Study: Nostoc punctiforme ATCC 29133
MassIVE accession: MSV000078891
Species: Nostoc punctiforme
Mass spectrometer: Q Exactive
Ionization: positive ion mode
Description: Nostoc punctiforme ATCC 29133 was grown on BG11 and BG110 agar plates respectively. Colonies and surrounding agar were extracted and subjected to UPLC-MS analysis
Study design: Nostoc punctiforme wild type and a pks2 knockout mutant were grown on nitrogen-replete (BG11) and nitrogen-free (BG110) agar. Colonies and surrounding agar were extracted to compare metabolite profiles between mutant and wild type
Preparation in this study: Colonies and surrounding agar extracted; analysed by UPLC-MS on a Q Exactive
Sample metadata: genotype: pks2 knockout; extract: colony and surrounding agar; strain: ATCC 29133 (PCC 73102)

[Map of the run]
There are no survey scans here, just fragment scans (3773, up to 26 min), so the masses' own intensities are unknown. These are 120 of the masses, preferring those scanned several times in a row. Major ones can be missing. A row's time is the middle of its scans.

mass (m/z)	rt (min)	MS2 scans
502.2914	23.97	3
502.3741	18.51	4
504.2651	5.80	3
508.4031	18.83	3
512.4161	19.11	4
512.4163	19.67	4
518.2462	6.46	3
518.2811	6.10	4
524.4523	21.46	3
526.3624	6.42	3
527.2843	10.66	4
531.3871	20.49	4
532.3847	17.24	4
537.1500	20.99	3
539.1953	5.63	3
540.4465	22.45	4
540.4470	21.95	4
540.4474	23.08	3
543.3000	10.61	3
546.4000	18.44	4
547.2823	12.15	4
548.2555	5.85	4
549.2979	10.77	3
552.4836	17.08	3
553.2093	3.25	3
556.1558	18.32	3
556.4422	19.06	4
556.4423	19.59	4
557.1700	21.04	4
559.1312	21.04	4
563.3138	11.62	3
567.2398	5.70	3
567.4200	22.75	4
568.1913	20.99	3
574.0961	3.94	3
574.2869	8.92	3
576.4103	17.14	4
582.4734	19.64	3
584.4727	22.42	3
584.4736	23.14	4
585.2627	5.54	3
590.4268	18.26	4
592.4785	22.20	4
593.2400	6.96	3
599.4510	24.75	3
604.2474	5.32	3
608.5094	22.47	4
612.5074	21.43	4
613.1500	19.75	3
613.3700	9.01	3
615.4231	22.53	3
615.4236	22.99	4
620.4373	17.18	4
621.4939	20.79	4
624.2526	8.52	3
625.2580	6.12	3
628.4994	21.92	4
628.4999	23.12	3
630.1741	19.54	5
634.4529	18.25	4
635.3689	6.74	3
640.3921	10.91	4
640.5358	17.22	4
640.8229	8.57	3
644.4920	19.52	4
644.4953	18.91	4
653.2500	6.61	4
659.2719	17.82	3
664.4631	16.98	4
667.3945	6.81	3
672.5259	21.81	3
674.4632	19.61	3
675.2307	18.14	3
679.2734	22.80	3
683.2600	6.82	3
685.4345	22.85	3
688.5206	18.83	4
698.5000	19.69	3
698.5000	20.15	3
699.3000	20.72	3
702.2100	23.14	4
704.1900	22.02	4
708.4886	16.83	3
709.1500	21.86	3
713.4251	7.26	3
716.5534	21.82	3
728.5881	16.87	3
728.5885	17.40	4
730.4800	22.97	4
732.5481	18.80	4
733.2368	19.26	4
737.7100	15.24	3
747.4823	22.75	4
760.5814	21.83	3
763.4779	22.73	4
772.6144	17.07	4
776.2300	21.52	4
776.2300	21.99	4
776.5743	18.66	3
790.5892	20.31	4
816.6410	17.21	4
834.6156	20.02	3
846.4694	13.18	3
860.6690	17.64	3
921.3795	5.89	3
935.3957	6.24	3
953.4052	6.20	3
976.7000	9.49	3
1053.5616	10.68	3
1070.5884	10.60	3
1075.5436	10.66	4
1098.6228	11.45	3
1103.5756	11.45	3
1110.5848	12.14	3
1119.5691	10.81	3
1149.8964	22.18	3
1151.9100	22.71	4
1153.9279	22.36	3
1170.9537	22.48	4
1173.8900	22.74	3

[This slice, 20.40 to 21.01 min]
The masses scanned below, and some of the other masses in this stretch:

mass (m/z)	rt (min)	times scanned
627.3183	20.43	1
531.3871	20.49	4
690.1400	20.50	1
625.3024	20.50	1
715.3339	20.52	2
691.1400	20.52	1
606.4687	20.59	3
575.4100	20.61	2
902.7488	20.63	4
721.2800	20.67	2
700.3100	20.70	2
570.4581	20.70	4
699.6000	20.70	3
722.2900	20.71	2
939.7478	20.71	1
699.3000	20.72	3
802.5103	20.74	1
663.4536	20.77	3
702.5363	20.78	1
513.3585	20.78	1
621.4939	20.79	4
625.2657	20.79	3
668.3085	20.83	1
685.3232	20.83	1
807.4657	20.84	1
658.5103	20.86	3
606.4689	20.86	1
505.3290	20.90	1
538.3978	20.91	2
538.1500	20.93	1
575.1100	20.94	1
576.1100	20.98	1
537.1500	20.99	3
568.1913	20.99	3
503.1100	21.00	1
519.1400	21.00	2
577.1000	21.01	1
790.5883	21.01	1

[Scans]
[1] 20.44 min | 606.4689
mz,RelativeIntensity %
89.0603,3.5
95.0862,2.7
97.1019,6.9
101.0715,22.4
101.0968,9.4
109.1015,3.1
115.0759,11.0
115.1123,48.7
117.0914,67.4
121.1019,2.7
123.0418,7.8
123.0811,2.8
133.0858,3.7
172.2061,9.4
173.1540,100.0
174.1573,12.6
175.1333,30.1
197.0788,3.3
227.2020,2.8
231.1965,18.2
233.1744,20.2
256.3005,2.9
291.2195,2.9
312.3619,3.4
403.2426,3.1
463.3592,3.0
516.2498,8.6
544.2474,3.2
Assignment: By mass alone: 172.2061 C11H26N+, 101.0715 C4H9N2O+, 97.1019 C7H13+.

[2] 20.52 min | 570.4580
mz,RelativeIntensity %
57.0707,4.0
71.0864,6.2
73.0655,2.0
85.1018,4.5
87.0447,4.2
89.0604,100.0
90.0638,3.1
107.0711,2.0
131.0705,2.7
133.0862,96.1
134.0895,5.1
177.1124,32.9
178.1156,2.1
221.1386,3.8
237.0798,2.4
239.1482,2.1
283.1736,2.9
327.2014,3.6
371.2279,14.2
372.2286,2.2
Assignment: Likely formula C29H60O9 ([M+NH4]+, ion C29H64NO9+). Likely class: Organooxygen compounds.
Peak assignments:
- 57.0707 C4H9+
- 71.0864 C5H11+
- 85.1018 C6H13+
- 87.0447 C4H7O2+
- 89.0604 C4H9O2+
- 133.0862 C6H13O3+
- 177.1124 C8H17O4+
- 371.2279 C16H35O9+
Possible structures for C29H60O9 [M+NH4]+ (probability):
- 0.26 CCCCCCCCCCCC(C)OCCOCCOCCOCCOCCOCCOCCOCCO
- 0.14 CCCCCCCCCCCCCOCCOCCOCCOCCOCCOCCOCCOCCO
- 0.04 CCCCCCCCCCC(CC)OCCOCCOCCOCCOCCOCCOCCOCCO (in silico)
- 0.03 CCCCCCC(CCCCCC)OCCOCCOCCOCCOCCOCCOCCOCCO (in silico)
- 0.53 not listed

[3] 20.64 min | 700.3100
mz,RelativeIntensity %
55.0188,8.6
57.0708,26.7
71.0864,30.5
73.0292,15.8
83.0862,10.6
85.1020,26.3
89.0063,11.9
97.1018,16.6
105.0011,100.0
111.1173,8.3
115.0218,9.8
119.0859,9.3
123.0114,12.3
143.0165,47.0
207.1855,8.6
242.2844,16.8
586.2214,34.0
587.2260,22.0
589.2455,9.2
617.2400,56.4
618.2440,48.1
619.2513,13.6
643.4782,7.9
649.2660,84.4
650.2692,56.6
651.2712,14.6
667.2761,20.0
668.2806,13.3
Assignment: By mass alone: 119.0859 C9H11+, 111.1173 C8H15+, 97.1018 C7H13+, 85.1020 C6H13+, 83.0862 C6H11+, 73.0292 C3H5O2+, 71.0864 C5H11+, 57.0708 C4H9+, 55.0188 C3H3O+.

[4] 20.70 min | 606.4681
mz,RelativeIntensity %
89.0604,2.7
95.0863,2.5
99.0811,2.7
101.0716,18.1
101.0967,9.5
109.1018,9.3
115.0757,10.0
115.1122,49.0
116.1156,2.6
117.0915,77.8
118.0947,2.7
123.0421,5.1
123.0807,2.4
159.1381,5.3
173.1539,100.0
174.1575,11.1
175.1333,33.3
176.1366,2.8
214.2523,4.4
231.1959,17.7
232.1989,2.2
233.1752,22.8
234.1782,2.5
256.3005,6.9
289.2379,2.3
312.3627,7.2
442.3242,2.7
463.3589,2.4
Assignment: By mass alone: 109.1018 C8H13+, 101.0716 C4H9N2O+.

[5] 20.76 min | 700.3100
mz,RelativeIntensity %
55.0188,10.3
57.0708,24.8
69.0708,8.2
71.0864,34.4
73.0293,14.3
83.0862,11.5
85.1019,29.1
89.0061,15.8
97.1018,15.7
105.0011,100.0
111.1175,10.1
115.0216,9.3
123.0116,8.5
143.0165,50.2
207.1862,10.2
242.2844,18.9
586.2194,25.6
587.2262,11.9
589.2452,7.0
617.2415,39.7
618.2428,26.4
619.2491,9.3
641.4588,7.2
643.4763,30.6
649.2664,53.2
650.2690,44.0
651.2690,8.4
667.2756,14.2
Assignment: By mass alone: 111.1175 C8H15+, 97.1018 C7H13+, 85.1019 C6H13+, 83.0862 C6H11+, 73.0293 C3H5O2+, 71.0864 C5H11+, 69.0708 C5H9+, 57.0708 C4H9+, 55.0188 C3H3O+.

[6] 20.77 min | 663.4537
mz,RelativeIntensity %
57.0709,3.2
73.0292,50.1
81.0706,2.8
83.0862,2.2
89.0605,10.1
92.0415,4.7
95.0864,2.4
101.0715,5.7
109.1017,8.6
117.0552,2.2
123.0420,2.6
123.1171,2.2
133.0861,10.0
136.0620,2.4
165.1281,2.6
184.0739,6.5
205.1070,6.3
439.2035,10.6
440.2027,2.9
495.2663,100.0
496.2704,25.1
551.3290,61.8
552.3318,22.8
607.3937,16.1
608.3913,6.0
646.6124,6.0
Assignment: Likely formula C42H63O4P ([M+H]+, ion C42H64O4P+).
Peak assignments:
- 109.1017 C8H13+
- 439.2035 C26H32O4P+
- 495.2663 C30H40O4P+
- 551.3290 C34H48O4P+
- 607.3937 C38H56O4P+ (loss of C4H8)
Possible structures for C42H63O4P [M+H]+ (probability):
- 0.19 Tris(2,4-di-tert-butylphenyl)phosphate, CC(C)(C)c1ccc(OP(=O)(Oc2ccc(C(C)(C)C)cc2C(C)(C)C)Oc2ccc(C(C)(C)C)cc2C(C)(C)C)c(C(C)(C)C)c1
- 0.04 tris(2,5-ditert-butylphenyl) phosphate, CC(C)(C)c1ccc(C(C)(C)C)c(OP(=O)(Oc2cc(C(C)(C)C)ccc2C(C)(C)C)Oc2cc(C(C)(C)C)ccc2C(C)(C)C)c1
- 0.04 tris(3,5-ditert-butylphenyl) phosphate, CC(C)(C)c1cc(OP(=O)(Oc2cc(C(C)(C)C)cc(C(C)(C)C)c2)Oc2cc(C(C)(C)C)cc(C(C)(C)C)c2)cc(C(C)(C)C)c1
- 0.04 tris(2,3-ditert-butylphenyl) phosphate, CC(C)(C)c1cccc(OP(=O)(Oc2cccc(C(C)(C)C)c2C(C)(C)C)Oc2cccc(C(C)(C)C)c2C(C)(C)C)c1C(C)(C)C
- 0.03 tris(3,4-ditert-butylphenyl) phosphate, CC(C)(C)c1ccc(OP(=O)(Oc2ccc(C(C)(C)C)c(C(C)(C)C)c2)Oc2ccc(C(C)(C)C)c(C(C)(C)C)c2)cc1C(C)(C)C
- 0.66 not listed

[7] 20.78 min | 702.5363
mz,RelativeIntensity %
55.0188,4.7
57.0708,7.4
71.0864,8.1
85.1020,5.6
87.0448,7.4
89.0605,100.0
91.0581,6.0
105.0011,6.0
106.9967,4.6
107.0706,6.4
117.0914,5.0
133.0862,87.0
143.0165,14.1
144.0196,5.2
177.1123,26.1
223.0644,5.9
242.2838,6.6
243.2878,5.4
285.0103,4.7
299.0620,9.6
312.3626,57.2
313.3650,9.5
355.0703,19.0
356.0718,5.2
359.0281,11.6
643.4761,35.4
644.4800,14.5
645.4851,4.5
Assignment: Tentative composition C35H76NO12+. Likely class: Organooxygen compounds.
Peak assignments:
- 55.0188 C3H3O+
- 57.0708 C4H9+
- 71.0864 C5H11+
- 85.1020 C6H13+
- 87.0448 C4H7O2+
- 89.0605 C4H9O2+
- 107.0706 C4H11O3+
- 117.0914 C6H13O2+
- 133.0862 C6H13O3+
- 177.1123 C8H17O4+
- 242.2838 C16H36N+
- 312.3626 C21H46N+

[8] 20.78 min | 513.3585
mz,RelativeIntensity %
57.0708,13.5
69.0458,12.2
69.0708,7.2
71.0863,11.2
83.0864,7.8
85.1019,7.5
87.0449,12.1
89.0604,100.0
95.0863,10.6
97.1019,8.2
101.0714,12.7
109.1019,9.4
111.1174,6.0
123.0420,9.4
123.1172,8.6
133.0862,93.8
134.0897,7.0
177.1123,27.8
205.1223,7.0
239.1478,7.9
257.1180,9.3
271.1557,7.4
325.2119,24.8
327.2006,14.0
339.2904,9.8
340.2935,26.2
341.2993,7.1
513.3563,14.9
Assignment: By mass alone: 123.1172 C9H15+, 111.1174 C8H15+, 109.1019 C8H13+, 101.0714 C4H9N2O+, 97.1019 C7H13+, 95.0863 C7H11+, 89.0604 C4H9O2+, 87.0449 C4H7O2+, 85.1019 C6H13+, 83.0864 C6H11+, 71.0863 C5H11+, 69.0708 C5H9+, 69.0458 C3H5N2+, 57.0708 C4H9+.

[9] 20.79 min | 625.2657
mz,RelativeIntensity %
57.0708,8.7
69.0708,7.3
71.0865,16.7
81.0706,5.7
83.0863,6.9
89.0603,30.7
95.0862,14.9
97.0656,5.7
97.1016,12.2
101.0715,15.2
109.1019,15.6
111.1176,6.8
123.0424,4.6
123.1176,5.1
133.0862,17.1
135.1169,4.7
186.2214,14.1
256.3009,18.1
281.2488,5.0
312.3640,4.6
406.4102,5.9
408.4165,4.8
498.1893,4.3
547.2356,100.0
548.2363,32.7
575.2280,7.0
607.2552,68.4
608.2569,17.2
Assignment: Tentative composition C35H37N4O7+.
Peak assignments:
- 57.0708 C4H9+
- 69.0708 C5H9+
- 71.0865 C5H11+
- 81.0706 C6H9+
- 83.0863 C6H11+
- 95.0862 C7H11+
- 97.0656 C6H9O+
- 97.1016 C7H13+
- 101.0715 C4H9N2O+
- 109.1019 C8H13+
- 111.1176 C8H15+
- 123.1176 C9H15+
- 135.1169 C10H15+
- 547.2356 C33H31N4O4+ (loss of C2H6O3)
- 575.2280 C34H31N4O5+
- 607.2552 C35H35N4O6+ (loss of H2O)

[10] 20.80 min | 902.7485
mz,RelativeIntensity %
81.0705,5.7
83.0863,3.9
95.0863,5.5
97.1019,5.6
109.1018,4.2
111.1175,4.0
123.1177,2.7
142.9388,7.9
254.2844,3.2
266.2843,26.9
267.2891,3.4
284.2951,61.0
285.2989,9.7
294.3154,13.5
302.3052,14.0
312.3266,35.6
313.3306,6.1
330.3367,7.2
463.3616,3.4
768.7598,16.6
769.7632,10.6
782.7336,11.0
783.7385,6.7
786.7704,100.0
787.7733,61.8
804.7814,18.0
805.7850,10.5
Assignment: By mass alone: 97.1019 C7H13+, 95.0863 C7H11+, 81.0705 C6H9+.

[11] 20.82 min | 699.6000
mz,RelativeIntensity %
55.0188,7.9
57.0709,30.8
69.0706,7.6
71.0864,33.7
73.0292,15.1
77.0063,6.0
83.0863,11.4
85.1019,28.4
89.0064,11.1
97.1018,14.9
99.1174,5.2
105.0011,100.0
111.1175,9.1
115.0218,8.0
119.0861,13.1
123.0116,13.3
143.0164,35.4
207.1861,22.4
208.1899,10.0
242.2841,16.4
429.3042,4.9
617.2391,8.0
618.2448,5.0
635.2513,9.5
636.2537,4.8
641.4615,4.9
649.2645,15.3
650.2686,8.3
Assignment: By mass alone: 119.0861 C9H11+, 111.1175 C8H15+, 99.1174 C7H15+, 97.1018 C7H13+, 85.1019 C6H13+, 83.0863 C6H11+, 73.0292 C3H5O2+, 71.0864 C5H11+, 69.0706 C5H9+, 57.0709 C4H9+, 55.0188 C3H3O+.

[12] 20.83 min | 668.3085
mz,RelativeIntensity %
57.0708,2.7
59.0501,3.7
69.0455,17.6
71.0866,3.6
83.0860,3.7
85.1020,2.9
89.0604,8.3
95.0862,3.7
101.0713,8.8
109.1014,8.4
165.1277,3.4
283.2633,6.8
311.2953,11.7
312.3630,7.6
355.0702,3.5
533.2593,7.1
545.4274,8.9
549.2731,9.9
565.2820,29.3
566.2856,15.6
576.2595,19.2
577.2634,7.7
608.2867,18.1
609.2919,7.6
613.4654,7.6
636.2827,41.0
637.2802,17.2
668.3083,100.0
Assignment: Mass differences fit CH4O to 636.2827. By mass alone: 109.1014 C8H13+, 101.0713 C4H9N2O+, 95.0862 C7H11+, 89.0604 C4H9O2+, 85.1020 C6H13+, 83.0860 C6H11+, 71.0866 C5H11+, 69.0455 C3H5N2+, 59.0501 C3H7O+, 57.0708 C4H9+.

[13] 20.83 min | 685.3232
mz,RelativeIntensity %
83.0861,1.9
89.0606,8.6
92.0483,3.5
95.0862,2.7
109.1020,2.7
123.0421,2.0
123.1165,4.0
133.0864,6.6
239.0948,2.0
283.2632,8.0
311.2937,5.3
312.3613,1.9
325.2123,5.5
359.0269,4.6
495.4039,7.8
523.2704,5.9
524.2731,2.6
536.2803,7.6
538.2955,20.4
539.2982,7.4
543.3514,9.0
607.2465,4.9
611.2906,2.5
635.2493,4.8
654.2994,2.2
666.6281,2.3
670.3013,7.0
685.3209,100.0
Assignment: Mass differences fit C6H10O5 to 523.2704. By mass alone: 109.1020 C8H13+, 95.0862 C7H11+, 89.0606 C4H9O2+, 83.0861 C6H11+.

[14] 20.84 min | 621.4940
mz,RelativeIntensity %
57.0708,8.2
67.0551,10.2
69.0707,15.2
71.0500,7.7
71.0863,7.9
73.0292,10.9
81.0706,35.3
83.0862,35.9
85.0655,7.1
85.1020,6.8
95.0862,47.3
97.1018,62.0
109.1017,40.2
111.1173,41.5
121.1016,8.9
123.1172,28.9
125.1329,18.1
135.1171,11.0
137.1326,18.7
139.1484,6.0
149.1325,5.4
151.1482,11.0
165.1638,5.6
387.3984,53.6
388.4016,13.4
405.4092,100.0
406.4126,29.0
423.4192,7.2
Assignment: Composition C34H69O9+; not identified further. Likely class: Fatty Acyls.
Peak assignments:
- 57.0708 C4H9+
- 67.0551 C5H7+
- 69.0707 C5H9+
- 71.0500 C4H7O+
- 71.0863 C5H11+
- 73.0292 C3H5O2+
- 81.0706 C6H9+
- 83.0862 C6H11+
- 85.0655 C5H9O+
- 85.1020 C6H13+
- 95.0862 C7H11+
- 97.1018 C7H13+
- 109.1017 C8H13+
- 111.1173 C8H15+
- 121.1016 C9H13+
- 123.1172 C9H15+
- 125.1329 C9H17+
- 135.1171 C10H15+
- 137.1326 C10H17+
- 139.1484 C10H19+
- 149.1325 C11H17+
- 151.1482 C11H19+
- 165.1638 C12H21+
- 423.4192 C28H55O2+

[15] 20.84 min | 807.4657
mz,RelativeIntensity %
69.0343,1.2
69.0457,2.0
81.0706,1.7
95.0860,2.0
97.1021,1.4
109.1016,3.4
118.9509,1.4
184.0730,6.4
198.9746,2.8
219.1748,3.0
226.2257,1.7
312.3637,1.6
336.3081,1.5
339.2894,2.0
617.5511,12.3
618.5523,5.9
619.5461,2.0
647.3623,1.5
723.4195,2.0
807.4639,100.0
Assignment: By mass alone: 109.1016 C8H13+, 97.1021 C7H13+, 95.0860 C7H11+, 81.0706 C6H9+, 69.0457 C3H5N2+, 69.0343 C4H5O+.

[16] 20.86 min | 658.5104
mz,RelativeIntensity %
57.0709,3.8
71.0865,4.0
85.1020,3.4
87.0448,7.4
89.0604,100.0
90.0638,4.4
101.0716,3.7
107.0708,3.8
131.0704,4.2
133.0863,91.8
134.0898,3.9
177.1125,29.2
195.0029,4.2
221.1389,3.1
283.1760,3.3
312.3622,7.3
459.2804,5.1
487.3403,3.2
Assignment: Likely formula C33H68O11 ([M+NH4]+, ion C33H72NO11+). Likely class: Organooxygen compounds.
Peak assignments:
- 87.0448 C4H7O2+
- 89.0604 C4H9O2+
- 131.0704 C6H11O3+
- 133.0863 C6H13O3+
- 177.1125 C8H17O4+
- 312.3622 C21H46N+
- 459.2804 C20H43O11+
Possible structures for C33H68O11 [M+NH4]+ (probability):
- 0.23 C13-Alcohol-10-ethoxylate, CCCCCCCCCCCCCOCCOCCOCCOCCOCCOCCOCCOCCOCCOCCO
- 0.20 CCCCCCCCCCCC(C)OCCOCCOCCOCCOCCOCCOCCOCCOCCOCCO
- 0.05 CC(C)CCCCCCCCCCOCCOCCOCCOCCOCCOCCOCCOCCOCCOCCO
- 0.52 not listed

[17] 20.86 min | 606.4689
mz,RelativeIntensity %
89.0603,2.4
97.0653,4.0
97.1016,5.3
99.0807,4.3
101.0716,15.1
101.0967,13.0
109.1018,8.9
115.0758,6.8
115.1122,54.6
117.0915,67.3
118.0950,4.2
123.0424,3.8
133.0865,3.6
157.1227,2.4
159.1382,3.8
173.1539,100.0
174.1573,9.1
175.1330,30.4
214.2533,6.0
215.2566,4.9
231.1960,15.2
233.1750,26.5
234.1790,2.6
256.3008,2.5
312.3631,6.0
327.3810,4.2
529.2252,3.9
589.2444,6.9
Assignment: By mass alone: 109.1018 C8H13+, 101.0716 C4H9N2O+, 97.1016 C7H13+. Ranked ion formulas (unconfirmed): C36H64NO6+ 0.08.

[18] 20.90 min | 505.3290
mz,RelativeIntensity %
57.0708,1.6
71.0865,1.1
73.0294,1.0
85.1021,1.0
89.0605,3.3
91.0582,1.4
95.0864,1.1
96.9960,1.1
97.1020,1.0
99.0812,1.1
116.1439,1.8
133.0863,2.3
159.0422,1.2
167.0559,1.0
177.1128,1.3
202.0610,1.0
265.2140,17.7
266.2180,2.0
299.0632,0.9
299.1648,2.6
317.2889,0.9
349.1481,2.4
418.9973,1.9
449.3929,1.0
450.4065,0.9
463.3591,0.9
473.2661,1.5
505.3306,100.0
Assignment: By mass alone: 116.1439 C7H18N+, 97.1020 C7H13+, 95.0864 C7H11+, 89.0605 C4H9O2+, 85.1021 C6H13+, 73.0294 C3H5O2+, 71.0865 C5H11+, 57.0708 C4H9+.

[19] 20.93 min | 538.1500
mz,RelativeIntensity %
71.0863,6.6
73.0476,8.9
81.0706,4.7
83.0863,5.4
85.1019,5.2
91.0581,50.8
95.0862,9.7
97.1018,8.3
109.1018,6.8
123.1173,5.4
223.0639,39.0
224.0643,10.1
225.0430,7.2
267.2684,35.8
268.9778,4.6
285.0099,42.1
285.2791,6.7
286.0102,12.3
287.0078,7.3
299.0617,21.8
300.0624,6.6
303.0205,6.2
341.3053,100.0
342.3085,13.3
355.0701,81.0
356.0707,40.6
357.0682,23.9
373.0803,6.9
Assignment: Reads as siloxane background ion.

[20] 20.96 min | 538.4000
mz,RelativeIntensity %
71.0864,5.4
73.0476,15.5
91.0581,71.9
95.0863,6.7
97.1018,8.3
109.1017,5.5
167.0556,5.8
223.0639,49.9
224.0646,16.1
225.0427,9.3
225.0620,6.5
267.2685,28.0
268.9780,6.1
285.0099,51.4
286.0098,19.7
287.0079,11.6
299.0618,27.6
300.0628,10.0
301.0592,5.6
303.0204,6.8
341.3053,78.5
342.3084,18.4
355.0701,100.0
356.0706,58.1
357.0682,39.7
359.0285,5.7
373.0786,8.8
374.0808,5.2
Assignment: By mass alone: 109.1017 C8H13+, 97.1018 C7H13+, 95.0863 C7H11+, 71.0864 C5H11+.

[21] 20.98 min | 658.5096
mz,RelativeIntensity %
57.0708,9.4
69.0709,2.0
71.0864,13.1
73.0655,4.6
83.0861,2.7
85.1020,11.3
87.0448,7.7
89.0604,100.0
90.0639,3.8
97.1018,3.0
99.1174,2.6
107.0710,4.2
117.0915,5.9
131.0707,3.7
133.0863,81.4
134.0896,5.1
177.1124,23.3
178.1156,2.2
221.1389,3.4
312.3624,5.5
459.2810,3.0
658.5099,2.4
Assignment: [M+NH4]+ of C33H68O11; a weak lead is C13-Alcohol-10-ethoxylate, CCCCCCCCCCCCCOCCOCCOCCOCCOCCOCCOCCOCCOCCOCCO or something close to it.
Peak assignments:
- 57.0708 C4H9+
- 71.0864 C5H11+
- 73.0655 C4H9O+
- 85.1020 C6H13+
- 87.0448 C4H7O2+
- 89.0604 C4H9O2+
- 107.0710 C4H11O3+
- 117.0915 C6H13O2+
- 133.0863 C6H13O3+
- 177.1124 C8H17O4+
- 312.3624 C21H46N+
- 658.5099 precursor
Possible structures for C33H68O11 [M+NH4]+ (probability):
- 0.21 C13-Alcohol-10-ethoxylate, CCCCCCCCCCCCCOCCOCCOCCOCCOCCOCCOCCOCCOCCOCCO
- 0.04 CC(C)CCCCCCCCCCOCCOCCOCCOCCOCCOCCOCCOCCOCCOCCO
- 0.75 not listed

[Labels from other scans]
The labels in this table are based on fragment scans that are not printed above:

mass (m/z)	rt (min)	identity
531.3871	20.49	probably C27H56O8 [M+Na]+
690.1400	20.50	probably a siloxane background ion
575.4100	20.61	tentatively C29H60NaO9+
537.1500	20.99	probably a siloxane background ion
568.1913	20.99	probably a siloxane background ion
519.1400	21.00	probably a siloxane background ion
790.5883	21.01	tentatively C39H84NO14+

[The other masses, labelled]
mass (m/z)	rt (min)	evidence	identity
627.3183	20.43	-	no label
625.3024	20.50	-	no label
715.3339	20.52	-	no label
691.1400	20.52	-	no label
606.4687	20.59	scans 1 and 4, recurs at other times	no label (perhaps background, or a peak's tail)
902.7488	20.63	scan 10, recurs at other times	no label (perhaps background, or a peak's tail)
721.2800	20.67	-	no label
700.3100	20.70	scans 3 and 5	no label
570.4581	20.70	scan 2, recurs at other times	probably C29H60O9 [M+NH4]+ (perhaps background, or a peak's tail)
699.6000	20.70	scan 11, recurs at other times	no label (perhaps background, or a peak's tail)
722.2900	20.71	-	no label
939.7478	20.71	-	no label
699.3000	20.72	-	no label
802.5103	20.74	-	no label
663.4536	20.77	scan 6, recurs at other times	probably C42H63O4P [M+H]+ (perhaps background, or a peak's tail)
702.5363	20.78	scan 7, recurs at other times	tentatively C35H76NO12+ (perhaps background, or a peak's tail)
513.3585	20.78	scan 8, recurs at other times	no label (perhaps background, or a peak's tail)
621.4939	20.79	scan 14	C34H69O9+
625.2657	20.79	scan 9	tentatively C35H37N4O7+
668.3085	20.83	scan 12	no label
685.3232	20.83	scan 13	no label
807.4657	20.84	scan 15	no label
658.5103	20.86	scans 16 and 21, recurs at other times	tentatively C13-Alcohol-10-ethoxylate or an isomer, C33H68O11 [M+NH4]+, usually a lab contaminant (perhaps background, or a peak's tail)
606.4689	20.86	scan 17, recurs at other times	no label (perhaps background, or a peak's tail)
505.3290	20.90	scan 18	no label
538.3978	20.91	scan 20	no label
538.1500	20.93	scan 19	probably a siloxane background ion
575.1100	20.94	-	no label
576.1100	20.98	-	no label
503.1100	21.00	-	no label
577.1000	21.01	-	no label